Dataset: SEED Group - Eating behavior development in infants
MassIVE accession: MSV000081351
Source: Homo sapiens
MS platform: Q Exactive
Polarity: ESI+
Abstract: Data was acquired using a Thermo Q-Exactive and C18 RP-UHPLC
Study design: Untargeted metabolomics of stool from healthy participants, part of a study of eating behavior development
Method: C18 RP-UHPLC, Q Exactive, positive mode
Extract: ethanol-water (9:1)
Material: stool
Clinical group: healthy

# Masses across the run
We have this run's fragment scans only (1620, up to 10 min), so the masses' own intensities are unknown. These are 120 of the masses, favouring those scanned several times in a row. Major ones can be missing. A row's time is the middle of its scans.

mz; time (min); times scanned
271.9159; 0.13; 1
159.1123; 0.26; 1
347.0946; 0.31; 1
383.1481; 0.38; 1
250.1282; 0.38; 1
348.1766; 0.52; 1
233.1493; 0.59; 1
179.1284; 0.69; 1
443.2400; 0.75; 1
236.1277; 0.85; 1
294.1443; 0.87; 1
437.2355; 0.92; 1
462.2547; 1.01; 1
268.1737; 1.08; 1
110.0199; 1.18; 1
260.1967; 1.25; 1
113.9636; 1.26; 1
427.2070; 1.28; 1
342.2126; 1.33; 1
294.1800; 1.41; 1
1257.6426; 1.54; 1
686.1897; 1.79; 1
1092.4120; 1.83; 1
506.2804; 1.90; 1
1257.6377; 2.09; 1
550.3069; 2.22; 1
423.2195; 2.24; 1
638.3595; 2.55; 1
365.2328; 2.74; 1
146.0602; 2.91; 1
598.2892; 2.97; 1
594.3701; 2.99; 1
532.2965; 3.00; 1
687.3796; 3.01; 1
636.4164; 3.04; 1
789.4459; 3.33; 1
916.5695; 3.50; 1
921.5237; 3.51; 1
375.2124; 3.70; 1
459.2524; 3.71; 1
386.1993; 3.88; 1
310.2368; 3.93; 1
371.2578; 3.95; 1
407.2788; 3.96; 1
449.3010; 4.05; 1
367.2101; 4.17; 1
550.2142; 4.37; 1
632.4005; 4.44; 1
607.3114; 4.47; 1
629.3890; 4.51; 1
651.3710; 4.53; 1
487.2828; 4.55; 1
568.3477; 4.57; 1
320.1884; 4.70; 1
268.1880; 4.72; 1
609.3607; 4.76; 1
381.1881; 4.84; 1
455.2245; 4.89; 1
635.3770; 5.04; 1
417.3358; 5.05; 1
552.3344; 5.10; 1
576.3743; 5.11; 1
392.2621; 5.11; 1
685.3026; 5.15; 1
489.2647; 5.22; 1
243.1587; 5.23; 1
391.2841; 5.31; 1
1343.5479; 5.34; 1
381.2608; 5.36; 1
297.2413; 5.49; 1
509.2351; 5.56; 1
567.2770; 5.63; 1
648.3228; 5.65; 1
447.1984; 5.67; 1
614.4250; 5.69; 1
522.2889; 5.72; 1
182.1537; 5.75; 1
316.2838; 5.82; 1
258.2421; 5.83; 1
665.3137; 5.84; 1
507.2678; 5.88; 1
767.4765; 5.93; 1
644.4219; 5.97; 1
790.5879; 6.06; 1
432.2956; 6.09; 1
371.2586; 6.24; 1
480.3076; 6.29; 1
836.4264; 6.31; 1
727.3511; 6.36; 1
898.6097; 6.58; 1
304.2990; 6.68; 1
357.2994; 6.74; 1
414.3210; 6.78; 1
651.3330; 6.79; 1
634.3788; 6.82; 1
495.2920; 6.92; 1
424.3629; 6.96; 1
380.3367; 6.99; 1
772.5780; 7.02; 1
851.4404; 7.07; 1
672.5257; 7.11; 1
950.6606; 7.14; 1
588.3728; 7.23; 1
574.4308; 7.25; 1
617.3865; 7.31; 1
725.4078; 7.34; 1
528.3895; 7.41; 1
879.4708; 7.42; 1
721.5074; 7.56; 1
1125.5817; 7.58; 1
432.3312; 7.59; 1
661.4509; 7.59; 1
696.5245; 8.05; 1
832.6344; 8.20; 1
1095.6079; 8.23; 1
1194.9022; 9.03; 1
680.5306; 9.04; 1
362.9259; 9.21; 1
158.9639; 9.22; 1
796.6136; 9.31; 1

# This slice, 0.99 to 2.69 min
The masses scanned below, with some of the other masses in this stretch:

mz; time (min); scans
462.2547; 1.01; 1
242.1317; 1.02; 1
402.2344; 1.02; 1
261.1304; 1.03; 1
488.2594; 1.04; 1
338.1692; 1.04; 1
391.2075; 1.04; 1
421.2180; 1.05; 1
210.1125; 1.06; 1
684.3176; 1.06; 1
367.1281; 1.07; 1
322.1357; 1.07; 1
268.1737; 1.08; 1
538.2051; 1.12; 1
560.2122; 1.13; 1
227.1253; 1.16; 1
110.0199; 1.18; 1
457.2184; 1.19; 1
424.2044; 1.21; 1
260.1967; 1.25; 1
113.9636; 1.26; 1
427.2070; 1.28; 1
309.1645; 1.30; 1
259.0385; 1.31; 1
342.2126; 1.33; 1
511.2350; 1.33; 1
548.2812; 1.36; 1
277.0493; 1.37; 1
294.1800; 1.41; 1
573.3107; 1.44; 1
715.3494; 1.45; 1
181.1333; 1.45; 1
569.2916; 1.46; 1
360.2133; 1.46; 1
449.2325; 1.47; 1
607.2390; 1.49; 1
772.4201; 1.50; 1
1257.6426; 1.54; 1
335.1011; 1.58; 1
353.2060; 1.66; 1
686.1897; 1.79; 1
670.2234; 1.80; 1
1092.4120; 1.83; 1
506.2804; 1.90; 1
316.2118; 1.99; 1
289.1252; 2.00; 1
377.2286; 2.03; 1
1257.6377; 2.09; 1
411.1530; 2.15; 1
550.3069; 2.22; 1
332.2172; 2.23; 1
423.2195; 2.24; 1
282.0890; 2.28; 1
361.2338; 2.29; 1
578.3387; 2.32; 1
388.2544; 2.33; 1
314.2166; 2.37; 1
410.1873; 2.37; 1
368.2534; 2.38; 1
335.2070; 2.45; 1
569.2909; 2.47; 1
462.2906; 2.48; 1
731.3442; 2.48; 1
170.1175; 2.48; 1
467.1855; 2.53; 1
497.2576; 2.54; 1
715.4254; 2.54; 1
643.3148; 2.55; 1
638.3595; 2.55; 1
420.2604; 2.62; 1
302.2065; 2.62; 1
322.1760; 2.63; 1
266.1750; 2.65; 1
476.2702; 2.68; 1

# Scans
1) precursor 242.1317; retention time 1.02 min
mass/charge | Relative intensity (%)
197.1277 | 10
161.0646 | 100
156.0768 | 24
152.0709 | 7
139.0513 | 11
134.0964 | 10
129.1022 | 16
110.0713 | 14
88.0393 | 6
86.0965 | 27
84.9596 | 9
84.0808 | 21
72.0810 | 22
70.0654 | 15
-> By mass alone: 134.0964 C9H12N+, 86.0965 C5H12N+, 84.0808 C5H10N+, 72.0810 C4H10N+, 70.0654 C4H8N+. Often a marker: 86.0965 (leucine or isoleucine immonium), 84.0808 (lysine or pipecolate immonium); isomers are possible.

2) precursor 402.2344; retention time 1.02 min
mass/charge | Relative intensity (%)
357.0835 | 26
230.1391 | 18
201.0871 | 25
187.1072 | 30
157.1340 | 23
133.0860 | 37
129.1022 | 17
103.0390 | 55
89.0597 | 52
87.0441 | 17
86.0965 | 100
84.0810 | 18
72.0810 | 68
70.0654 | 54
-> Ion C17H32N5O6+, likely [M+H]+ of C17H31N5O6; structure open. A better scan would help confirm this. (p = 0.74).
Fragment ions: m/z 70.0654 C4H8N+; m/z 72.0810 C4H10N+; m/z 84.0810 C5H10N+; m/z 86.0965 C5H12N+; m/z 87.0441 C4H7O2+; m/z 89.0597 C4H9O2+; m/z 103.0390 C4H7O3+; m/z 129.1022 C6H13N2O+; m/z 157.1340 C8H17N2O+; m/z 187.1072 C8H15N2O3+; m/z 201.0871 C8H13N2O4+; m/z 230.1391 C11H20NO4+ loss of C6H12N4O2

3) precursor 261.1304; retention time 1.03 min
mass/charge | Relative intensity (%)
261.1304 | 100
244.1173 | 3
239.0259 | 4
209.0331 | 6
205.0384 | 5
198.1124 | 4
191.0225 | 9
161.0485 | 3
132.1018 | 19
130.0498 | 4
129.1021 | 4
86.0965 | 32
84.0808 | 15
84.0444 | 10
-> By mass alone: 86.0965 C5H12N+, 84.0808 C5H10N+, 84.0444 C4H6NO+. Often a marker: 86.0965 (leucine or isoleucine immonium), 84.0808 (lysine or pipecolate immonium), 84.0444 (glutamate or glutamine fragment); isomers are possible.

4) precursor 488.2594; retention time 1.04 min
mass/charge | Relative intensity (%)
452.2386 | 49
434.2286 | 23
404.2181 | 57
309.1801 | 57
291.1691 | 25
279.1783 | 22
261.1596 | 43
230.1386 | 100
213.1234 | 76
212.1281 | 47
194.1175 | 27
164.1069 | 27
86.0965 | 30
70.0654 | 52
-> Ion C22H38N3O9+, likely [M+H]+ of C22H37N3O9; structure open. (p = 0.83).
Fragment ions: m/z 70.0654 C4H8N+; m/z 86.0965 C5H12N+; m/z 164.1069 C10H14NO+; m/z 194.1175 C11H16NO2+; m/z 212.1281 C11H18NO3+; m/z 213.1234 C10H17N2O3+; m/z 230.1386 C11H20NO4+; m/z 261.1596 C15H21N2O2+; m/z 291.1691 C16H23N2O3+ loss of C6H15NO6; m/z 309.1801 C16H25N2O4+ loss of C6H13NO5; m/z 404.2181 C21H30N3O5+; m/z 434.2286 C22H32N3O6+ loss of 3 H2O; m/z 452.2386 C22H34N3O7+ loss of 2 H2O
Ranked candidates for C22H37N3O9 [M+H]+: CC(C)CC(NCC(=O)C(O)C(O)C(O)CO)C(=O)N1CCCC1C(=O)N1CCCC1C(=O)O (in silico) 0.09; CCC(C)C(NCC(=O)C(O)C(O)C(O)CO)C(=O)N1CCCC1C(=O)N1CCCC1C(=O)O (in silico) 0.05; something else 0.86

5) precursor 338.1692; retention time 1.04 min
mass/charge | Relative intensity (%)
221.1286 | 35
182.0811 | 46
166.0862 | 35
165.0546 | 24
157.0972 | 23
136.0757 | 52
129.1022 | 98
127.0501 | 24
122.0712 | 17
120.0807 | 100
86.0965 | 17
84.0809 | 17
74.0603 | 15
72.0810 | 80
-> [M+H]+ of C16H23N3O5; a weak lead is Val-Gly-Tyr, CC(C)C(N)C(=O)NCC(=O)NC(Cc1ccc(O)cc1)C(=O)O or something close to it. (p = 0.52).
Fragment ions: m/z 72.0810 C4H10N+; m/z 74.0603 C3H8NO+; m/z 84.0809 C5H10N+; m/z 86.0965 C5H12N+; m/z 120.0807 C8H10N+; m/z 122.0712 C6H8N3+; m/z 127.0501 C5H7N2O2+; m/z 129.1022 C6H13N2O+; m/z 136.0757 C8H10NO+; m/z 157.0972 C7H13N2O2+ loss of C9H11NO3; m/z 165.0546 C9H9O3+ loss of C7H15N3O2; m/z 166.0862 C9H12NO2+ loss of C7H12N2O3; m/z 182.0811 C9H12NO3+ loss of C7H12N2O2; m/z 221.1286 C12H17N2O2+ loss of C4H7NO3
Ranked candidates for C16H23N3O5 [M+H]+: Val-Gly-Tyr, CC(C)C(N)C(=O)NCC(=O)NC(Cc1ccc(O)cc1)C(=O)O 0.34; Gly-Val-Tyr, CC(C)C(NC(=O)CN)C(=O)NC(Cc1ccc(O)cc1)C(=O)O 0.08; something else 0.58

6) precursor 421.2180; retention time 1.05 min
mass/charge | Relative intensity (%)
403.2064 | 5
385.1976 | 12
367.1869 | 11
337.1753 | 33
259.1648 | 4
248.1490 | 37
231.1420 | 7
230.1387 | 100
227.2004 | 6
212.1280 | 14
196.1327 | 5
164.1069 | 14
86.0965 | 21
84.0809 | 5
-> Mass differences fit 2 H2O to 385.1976, 3 H2O to 367.1869. Tentative formulas, best first: C18H33N2O9+, score 0.63. The first would be C18H32N2O9 as [M+H]+. Assuming C18H33N2O9+: assigned ions: 403.2064 C18H31N2O8+, 385.1976 C18H29N2O7+, 367.1869 C18H27N2O6+, 337.1753 C17H25N2O5+, 259.1648 C12H23N2O4+, 248.1490 C11H22NO5+, 230.1387 C11H20NO4+, 227.2004 C14H27O2+, 212.1280 C11H18NO3+, 196.1327 C11H18NO2+, 164.1069 C10H14NO+, 86.0965 C5H12N+, 84.0809 C5H10N+.

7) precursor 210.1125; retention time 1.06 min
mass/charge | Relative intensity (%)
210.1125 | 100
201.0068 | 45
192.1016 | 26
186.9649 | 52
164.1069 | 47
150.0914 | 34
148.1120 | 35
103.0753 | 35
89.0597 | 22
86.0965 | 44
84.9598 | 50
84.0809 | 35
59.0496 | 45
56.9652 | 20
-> Ion C11H16NO3+, likely [M+H]+ of C11H15NO3; structure open. A better scan would help confirm this. (p = 0.74).
Fragment ions: m/z 59.0496 C3H7O+ loss of C8H9NO2; m/z 84.0809 C5H10N+ loss of C6H6O3; m/z 86.0965 C5H12N+ loss of C6H4O3; m/z 103.0753 C5H11O2+ loss of C6H5NO; m/z 148.1120 C10H14N+ loss of CH2O3; m/z 150.0914 C9H12NO+ loss of C2H4O2; m/z 164.1069 C10H14NO+ loss of CH2O2; m/z 192.1016 C11H14NO2+ loss of H2O; m/z 210.1125 precursor

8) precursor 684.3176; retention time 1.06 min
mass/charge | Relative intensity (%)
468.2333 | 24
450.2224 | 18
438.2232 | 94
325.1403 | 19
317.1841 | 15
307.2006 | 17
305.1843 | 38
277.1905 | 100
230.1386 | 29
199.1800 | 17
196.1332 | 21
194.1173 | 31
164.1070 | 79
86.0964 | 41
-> By mass alone: 86.0964 C5H12N+. Often a marker: 86.0964 (leucine or isoleucine immonium); isomers are possible. Tentative formulas, best first: C28H50N3O16+, score 0.15.

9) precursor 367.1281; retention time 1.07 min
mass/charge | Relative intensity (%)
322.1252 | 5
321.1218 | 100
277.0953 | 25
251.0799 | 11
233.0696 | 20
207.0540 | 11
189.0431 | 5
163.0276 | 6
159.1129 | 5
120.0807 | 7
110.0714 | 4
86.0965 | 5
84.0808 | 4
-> Mass differences fit CH2O2 to 321.1218. By mass alone: 120.0807 C8H10N+. Tentative formulas, best first: C12H23N4O7S+, score 0.21.

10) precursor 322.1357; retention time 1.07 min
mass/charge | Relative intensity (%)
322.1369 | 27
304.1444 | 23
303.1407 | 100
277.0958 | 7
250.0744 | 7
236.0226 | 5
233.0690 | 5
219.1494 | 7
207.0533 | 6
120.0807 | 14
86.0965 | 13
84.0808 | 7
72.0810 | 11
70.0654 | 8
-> By mass alone: 120.0807 C8H10N+, 86.0965 C5H12N+, 84.0808 C5H10N+, 72.0810 C4H10N+, 70.0654 C4H8N+.

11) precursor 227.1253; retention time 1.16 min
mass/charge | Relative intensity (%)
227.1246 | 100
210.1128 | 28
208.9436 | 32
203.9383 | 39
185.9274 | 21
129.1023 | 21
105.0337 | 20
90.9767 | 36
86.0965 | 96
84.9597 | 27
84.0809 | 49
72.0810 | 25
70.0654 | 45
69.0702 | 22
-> By mass alone: 86.0965 C5H12N+, 84.0809 C5H10N+, 72.0810 C4H10N+, 70.0654 C4H8N+, 69.0702 C5H9+. Often a marker: 86.0965 (leucine or isoleucine immonium), 84.0809 (lysine or pipecolate immonium), 70.0654 (proline immonium); isomers are possible.

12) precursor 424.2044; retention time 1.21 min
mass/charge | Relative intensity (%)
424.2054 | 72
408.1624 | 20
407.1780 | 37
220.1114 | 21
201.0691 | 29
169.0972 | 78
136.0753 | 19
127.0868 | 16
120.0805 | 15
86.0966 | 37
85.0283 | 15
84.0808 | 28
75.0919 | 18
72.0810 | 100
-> Mass differences fit NH3 to 407.1780. Tentative formulas, best first: C24H30N3O2S+, score 0.86. Assuming C24H30N3O2S+: fragments: 407.1780 C24H27N2O2S+, 169.0972 C8H13N2O2+, 136.0753 C8H10NO+, 127.0868 C6H11N2O+, 120.0805 C8H10N+, 86.0966 C5H12N+, 85.0283 C4H5O2+, 84.0808 C5H10N+, 75.0919 C3H11N2+, 72.0810 C4H10N+.

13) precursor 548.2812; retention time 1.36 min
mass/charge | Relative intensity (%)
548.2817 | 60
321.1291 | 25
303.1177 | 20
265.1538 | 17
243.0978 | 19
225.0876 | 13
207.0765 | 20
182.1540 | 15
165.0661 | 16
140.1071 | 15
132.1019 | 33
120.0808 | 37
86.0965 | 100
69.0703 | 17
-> By mass alone: 140.1071 C8H14NO+, 120.0808 C8H10N+, 86.0965 C5H12N+, 69.0703 C5H9+. Often a marker: 120.0808 (phenylalanine immonium), 86.0965 (leucine or isoleucine immonium); isomers are possible. Tentative formulas, best first: C24H42N3O11+, score 0.10.

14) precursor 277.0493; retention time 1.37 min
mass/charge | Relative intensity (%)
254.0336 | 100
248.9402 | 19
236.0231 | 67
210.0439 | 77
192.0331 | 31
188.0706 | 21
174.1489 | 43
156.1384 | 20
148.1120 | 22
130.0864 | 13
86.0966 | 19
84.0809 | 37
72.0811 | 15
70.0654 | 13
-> By mass alone: 130.0864 C6H12NO2+, 86.0966 C5H12N+, 84.0809 C5H10N+, 72.0811 C4H10N+, 70.0654 C4H8N+. Often a marker: 86.0966 (leucine or isoleucine immonium), 84.0809 (lysine or pipecolate immonium); isomers are possible.

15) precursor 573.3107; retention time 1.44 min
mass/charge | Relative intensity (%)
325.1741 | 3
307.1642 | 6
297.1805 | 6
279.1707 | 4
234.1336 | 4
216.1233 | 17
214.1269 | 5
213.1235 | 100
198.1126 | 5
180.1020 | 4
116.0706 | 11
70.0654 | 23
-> Ion C26H45N4O10+, likely [M+H]+ of C26H44N4O10; structure open. (p = 0.85).
Fragment ions: m/z 70.0654 C4H8N+; m/z 116.0706 C5H10NO2+; m/z 198.1126 C10H16NO3+; m/z 213.1235 C10H17N2O3+; m/z 216.1233 C10H18NO4+; m/z 279.1707 C15H23N2O3+; m/z 297.1805 C15H25N2O4+; m/z 307.1642 C16H23N2O4+

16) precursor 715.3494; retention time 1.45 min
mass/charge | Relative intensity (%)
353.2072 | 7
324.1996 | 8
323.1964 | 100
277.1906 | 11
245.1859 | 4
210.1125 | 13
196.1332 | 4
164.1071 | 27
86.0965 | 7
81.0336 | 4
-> By mass alone: 86.0965 C5H12N+. Tentative formulas, best first: C30H55N2O17+, score 0.13.

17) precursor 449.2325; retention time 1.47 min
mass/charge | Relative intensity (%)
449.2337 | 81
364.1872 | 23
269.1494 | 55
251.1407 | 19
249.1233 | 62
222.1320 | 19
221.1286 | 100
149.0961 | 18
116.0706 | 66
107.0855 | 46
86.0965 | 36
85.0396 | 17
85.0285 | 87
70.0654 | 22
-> Ion C19H34N3O9+, likely [M+H]+ of C19H33N3O9; structure open. The selected precursor is its M+1 isotope peak. (p = 0.70)

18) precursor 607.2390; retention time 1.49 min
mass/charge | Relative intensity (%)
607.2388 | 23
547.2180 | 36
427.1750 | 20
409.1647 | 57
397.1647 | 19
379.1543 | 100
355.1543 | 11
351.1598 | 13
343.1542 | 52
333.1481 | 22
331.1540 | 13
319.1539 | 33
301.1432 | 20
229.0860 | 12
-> Ion formula probably C30H39O13+. (p = 0.81).
Fragment ions: m/z 229.0860 C14H13O3+; m/z 301.1432 C18H21O4+; m/z 319.1539 C18H23O5+; m/z 331.1540 C19H23O5+; m/z 333.1481 C22H21O3+; m/z 343.1542 C20H23O5+; m/z 351.1598 C22H23O4+; m/z 355.1543 C21H23O5+; m/z 379.1543 C23H23O5+; m/z 397.1647 C23H25O6+; m/z 409.1647 C24H25O6+ loss of C6H14O7; m/z 427.1750 C24H27O7+ loss of C6H12O6; m/z 547.2180 C28H35O11+ loss of C2H4O2; m/z 607.2388 precursor

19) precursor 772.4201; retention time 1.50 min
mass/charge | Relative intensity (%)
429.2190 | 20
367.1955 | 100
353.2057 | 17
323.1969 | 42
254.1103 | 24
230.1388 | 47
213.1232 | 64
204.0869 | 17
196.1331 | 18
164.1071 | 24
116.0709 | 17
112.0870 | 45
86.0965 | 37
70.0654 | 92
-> By mass alone: 116.0709 C5H10NO2+, 86.0965 C5H12N+, 70.0654 C4H8N+. Often a marker: 86.0965 (leucine or isoleucine immonium), 70.0654 (proline immonium); isomers are possible.

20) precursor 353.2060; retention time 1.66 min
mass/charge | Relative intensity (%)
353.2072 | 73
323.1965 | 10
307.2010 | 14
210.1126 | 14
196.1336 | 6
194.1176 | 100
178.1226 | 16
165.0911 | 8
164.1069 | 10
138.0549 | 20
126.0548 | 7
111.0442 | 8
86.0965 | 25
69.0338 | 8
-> Ion C18H29N2O5+, likely [M+H]+ of C18H28N2O5; structure open. (p = 0.70).
Fragment ions: m/z 69.0338 C4H5O+; m/z 86.0965 C5H12N+; m/z 111.0442 C6H7O2+; m/z 126.0548 C6H8NO2+; m/z 138.0549 C7H8NO2+; m/z 164.1069 C10H14NO+ loss of C8H15NO4; m/z 165.0911 C10H13O2+ loss of C8H16N2O3; m/z 178.1226 C11H16NO+ loss of C7H13NO4; m/z 194.1176 C11H16NO2+ loss of C7H13NO3; m/z 196.1336 C11H18NO2+ loss of C7H11NO3; m/z 210.1126 C11H16NO3+ loss of C7H13NO2; m/z 307.2010 C17H27N2O3+ loss of CH2O2; m/z 323.1965 C17H27N2O4+ loss of CH2O; m/z 353.2072 precursor

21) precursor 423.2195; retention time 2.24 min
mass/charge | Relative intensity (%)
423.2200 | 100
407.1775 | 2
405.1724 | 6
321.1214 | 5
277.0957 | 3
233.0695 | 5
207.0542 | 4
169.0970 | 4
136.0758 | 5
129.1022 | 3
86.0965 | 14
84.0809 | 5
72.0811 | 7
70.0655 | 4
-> By mass alone: 86.0965 C5H12N+, 84.0809 C5H10N+, 72.0811 C4H10N+, 70.0655 C4H8N+. Often a marker: 86.0965 (leucine or isoleucine immonium), 84.0809 (lysine or pipecolate immonium), 70.0655 (proline immonium); isomers are possible.

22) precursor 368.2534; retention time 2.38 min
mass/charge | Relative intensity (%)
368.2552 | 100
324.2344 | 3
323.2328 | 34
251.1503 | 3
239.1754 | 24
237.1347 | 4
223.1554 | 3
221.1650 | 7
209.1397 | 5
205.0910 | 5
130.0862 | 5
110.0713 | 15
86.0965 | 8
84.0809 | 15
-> Ion formula probably C19H34N3O4+. (p = 0.69).
Fragment ions: m/z 84.0809 C5H10N+; m/z 86.0965 C5H12N+; m/z 110.0713 C5H8N3+; m/z 130.0862 C6H12NO2+; m/z 209.1397 C12H19NO2+•; m/z 221.1650 C13H21N2O+ loss of C6H13NO3; m/z 223.1554 C13H21NO2+•; m/z 237.1347 C13H19NO3+•; m/z 239.1754 C13H23N2O2+ loss of C6H11NO2; m/z 323.2328 C18H31N2O3+ loss of CH3NO; m/z 368.2552 precursor

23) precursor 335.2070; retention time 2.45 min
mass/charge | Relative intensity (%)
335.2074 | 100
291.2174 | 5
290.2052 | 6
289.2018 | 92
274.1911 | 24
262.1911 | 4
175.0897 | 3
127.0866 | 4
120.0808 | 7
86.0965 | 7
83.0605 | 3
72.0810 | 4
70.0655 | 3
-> Mass differences fit CH2O2 to 289.2018. Tentative formulas, best first: C17H27N4O3+, score 0.70. The first would be C17H26N4O3 as [M+H]+. Assuming C17H27N4O3+: fragment formulas: 291.2174 C16H27N4O+, 289.2018 C16H25N4O+, 274.1911 C16H24N3O+, 262.1911 C15H24N3O+, 127.0866 C6H11N2O+, 120.0808 C8H10N+, 86.0965 C5H12N+, 72.0810 C4H10N+.

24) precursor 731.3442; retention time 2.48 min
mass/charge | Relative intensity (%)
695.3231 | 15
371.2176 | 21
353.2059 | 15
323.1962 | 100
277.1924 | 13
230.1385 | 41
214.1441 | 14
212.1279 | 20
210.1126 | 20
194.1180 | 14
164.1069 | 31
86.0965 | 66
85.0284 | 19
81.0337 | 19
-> Formula only (level 4): ion C30H55N2O18+; adduct uncertain.
Fragment ions: m/z 81.0337 C5H5O+; m/z 85.0284 C4H5O2+; m/z 86.0965 C5H12N+; m/z 164.1069 C10H14NO+; m/z 194.1180 C11H16NO2+; m/z 210.1126 C11H16NO3+; m/z 212.1279 C11H18NO3+; m/z 214.1441 C11H20NO3+; m/z 230.1385 C11H20NO4+; m/z 277.1924 C16H25N2O2+; m/z 323.1962 C17H27N2O4+; m/z 353.2059 C18H29N2O5+; m/z 371.2176 C18H31N2O6+; m/z 695.3231 C30H51N2O16+ loss of 2 H2O

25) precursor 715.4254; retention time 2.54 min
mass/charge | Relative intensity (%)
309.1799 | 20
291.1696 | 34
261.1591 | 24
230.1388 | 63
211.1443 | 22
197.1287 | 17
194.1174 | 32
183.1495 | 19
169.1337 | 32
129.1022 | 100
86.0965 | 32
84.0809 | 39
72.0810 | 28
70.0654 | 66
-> By mass alone: 169.1337 C9H17N2O+, 86.0965 C5H12N+, 84.0809 C5H10N+, 72.0810 C4H10N+, 70.0654 C4H8N+. Often a marker: 86.0965 (leucine or isoleucine immonium), 84.0809 (lysine or pipecolate immonium), 70.0654 (proline immonium); isomers are possible.

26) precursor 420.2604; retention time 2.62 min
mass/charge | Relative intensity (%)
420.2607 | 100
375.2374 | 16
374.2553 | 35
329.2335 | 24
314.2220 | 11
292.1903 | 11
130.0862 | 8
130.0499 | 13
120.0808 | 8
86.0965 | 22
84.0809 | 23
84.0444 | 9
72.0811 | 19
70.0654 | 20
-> Mass differences fit CH2O2 to 374.2553. By mass alone: 130.0499 C5H8NO3+, 120.0808 C8H10N+, 86.0965 C5H12N+, 84.0809 C5H10N+, 84.0444 C4H6NO+, 72.0811 C4H10N+, 70.0654 C4H8N+. Often a marker: 120.0808 (phenylalanine immonium), 86.0965 (leucine or isoleucine immonium), 84.0809 (lysine or pipecolate immonium); isomers are possible. Tentative formulas, best first: C20H38NO8+, score 0.28.

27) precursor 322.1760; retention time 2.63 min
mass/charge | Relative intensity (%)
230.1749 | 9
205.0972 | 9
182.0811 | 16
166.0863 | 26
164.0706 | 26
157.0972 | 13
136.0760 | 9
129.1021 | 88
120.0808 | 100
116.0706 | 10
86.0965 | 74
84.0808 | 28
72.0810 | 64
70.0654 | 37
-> Ion C16H24N3O4+, likely [M+H]+ of C16H23N3O4; structure open. (p = 0.94).
Fragment ions: m/z 70.0654 C4H8N+; m/z 72.0810 C4H10N+; m/z 84.0808 C5H10N+; m/z 86.0965 C5H12N+; m/z 116.0706 C5H10NO2+; m/z 120.0808 C8H10N+; m/z 129.1021 C6H13N2O+ loss of C10H11NO3; m/z 136.0760 C8H10NO+ loss of C8H14N2O3; m/z 157.0972 C7H13N2O2+ loss of C9H11NO2; m/z 164.0706 C9H10NO2+ loss of C7H14N2O2; m/z 166.0863 C9H12NO2+ loss of C7H12N2O2; m/z 182.0811 C9H12NO3+ loss of C7H12N2O; m/z 205.0972 C11H13N2O2+ loss of C5H11NO2

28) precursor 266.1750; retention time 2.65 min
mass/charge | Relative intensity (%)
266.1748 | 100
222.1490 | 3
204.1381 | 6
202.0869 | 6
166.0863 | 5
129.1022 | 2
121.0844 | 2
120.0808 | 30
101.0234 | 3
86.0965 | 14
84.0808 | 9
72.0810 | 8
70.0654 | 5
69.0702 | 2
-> The ion is C15H24NO3+. (p = 0.98).
Fragment ions: m/z 69.0702 C5H9+ loss of C10H15NO3; m/z 70.0654 C4H8N+ loss of C11H16O3; m/z 72.0810 C4H10N+ loss of C11H14O3; m/z 84.0808 C5H10N+ loss of C10H14O3; m/z 86.0965 C5H12N+ loss of C10H12O3; m/z 101.0234 C4H5O3+ loss of C11H19N; m/z 120.0808 C8H10N+ loss of C7H14O3; m/z 166.0863 C9H12NO2+ loss of C6H12O; m/z 204.1381 C13H18NO+ loss of C2H6O2; m/z 222.1490 C13H20NO2+ loss of C2H4O; m/z 266.1748 precursor
Ranked candidates for C15H23NO3 [M+H]+: oxprenolol, C=CCOc1ccccc1OCC(O)CNC(C)C 0.21; something else 0.79

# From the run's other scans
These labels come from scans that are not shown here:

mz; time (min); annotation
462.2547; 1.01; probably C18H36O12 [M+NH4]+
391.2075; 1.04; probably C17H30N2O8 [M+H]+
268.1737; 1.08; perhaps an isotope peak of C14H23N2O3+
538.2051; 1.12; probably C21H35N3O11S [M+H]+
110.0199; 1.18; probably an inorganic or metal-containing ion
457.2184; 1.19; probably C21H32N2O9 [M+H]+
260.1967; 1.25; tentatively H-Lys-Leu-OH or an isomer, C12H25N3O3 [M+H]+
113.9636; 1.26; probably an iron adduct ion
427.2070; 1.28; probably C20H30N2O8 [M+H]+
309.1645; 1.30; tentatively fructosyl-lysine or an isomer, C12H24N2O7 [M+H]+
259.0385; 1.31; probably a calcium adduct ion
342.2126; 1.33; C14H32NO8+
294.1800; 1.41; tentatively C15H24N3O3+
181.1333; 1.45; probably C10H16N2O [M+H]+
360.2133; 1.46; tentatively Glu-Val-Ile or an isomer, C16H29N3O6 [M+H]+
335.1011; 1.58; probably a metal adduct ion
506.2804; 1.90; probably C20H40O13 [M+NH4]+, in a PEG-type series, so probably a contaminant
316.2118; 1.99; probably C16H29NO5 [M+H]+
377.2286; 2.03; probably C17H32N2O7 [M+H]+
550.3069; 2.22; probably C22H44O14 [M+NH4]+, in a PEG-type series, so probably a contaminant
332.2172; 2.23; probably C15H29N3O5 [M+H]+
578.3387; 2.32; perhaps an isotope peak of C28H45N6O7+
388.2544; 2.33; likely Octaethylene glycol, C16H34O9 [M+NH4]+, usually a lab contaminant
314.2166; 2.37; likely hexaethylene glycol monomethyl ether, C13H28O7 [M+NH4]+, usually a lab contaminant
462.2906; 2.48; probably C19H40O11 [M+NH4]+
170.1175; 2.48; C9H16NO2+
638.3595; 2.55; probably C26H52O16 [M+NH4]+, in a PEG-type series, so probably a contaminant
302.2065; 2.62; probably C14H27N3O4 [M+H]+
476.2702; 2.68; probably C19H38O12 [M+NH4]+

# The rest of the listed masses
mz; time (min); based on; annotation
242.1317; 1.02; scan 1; unassigned
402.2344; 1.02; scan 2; probably C17H31N5O6 [M+H]+
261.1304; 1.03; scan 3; unassigned
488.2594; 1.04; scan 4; probably C22H37N3O9 [M+H]+
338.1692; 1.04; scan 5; tentatively Val-Gly-Tyr or an isomer, C16H23N3O5 [M+H]+
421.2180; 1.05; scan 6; unassigned
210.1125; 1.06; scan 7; probably C11H15NO3 [M+H]+
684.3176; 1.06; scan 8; unassigned
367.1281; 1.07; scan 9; unassigned
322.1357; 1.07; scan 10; unassigned
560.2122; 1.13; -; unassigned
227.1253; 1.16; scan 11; unassigned
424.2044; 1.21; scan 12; unassigned
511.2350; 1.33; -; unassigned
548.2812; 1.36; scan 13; unassigned
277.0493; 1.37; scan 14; unassigned
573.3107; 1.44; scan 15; probably C26H44N4O10 [M+H]+
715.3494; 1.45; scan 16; unassigned
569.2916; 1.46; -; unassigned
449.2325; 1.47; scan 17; perhaps an isotope peak of C19H34N3O9+
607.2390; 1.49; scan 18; tentatively C30H39O13+
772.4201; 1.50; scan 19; unassigned
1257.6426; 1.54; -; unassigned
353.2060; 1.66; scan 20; probably C18H28N2O5 [M+H]+
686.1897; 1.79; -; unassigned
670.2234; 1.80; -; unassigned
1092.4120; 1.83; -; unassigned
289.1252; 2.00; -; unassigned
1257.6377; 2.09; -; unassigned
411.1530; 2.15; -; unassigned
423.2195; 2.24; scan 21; unassigned
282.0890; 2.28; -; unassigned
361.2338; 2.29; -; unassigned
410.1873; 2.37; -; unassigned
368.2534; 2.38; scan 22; tentatively C19H34N3O4+
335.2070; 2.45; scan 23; unassigned
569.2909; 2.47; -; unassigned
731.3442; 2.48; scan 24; C30H55N2O18+
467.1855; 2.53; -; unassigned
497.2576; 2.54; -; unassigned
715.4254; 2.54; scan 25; unassigned
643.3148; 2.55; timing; probably [M+Na]+ of the molecule that gives 638.3595 (C26H52O16), in a PEG-type series, so probably a contaminant
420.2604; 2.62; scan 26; unassigned
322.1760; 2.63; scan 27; probably C16H23N3O4 [M+H]+
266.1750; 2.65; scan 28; C15H24NO3+

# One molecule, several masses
- At 2.55 min, 2 masses probably come from one molecule, C26H52O16, in a PEG-type series, so probably a contaminant: 638.3595 [M+NH4]+ and 643.3148 [M+Na]+.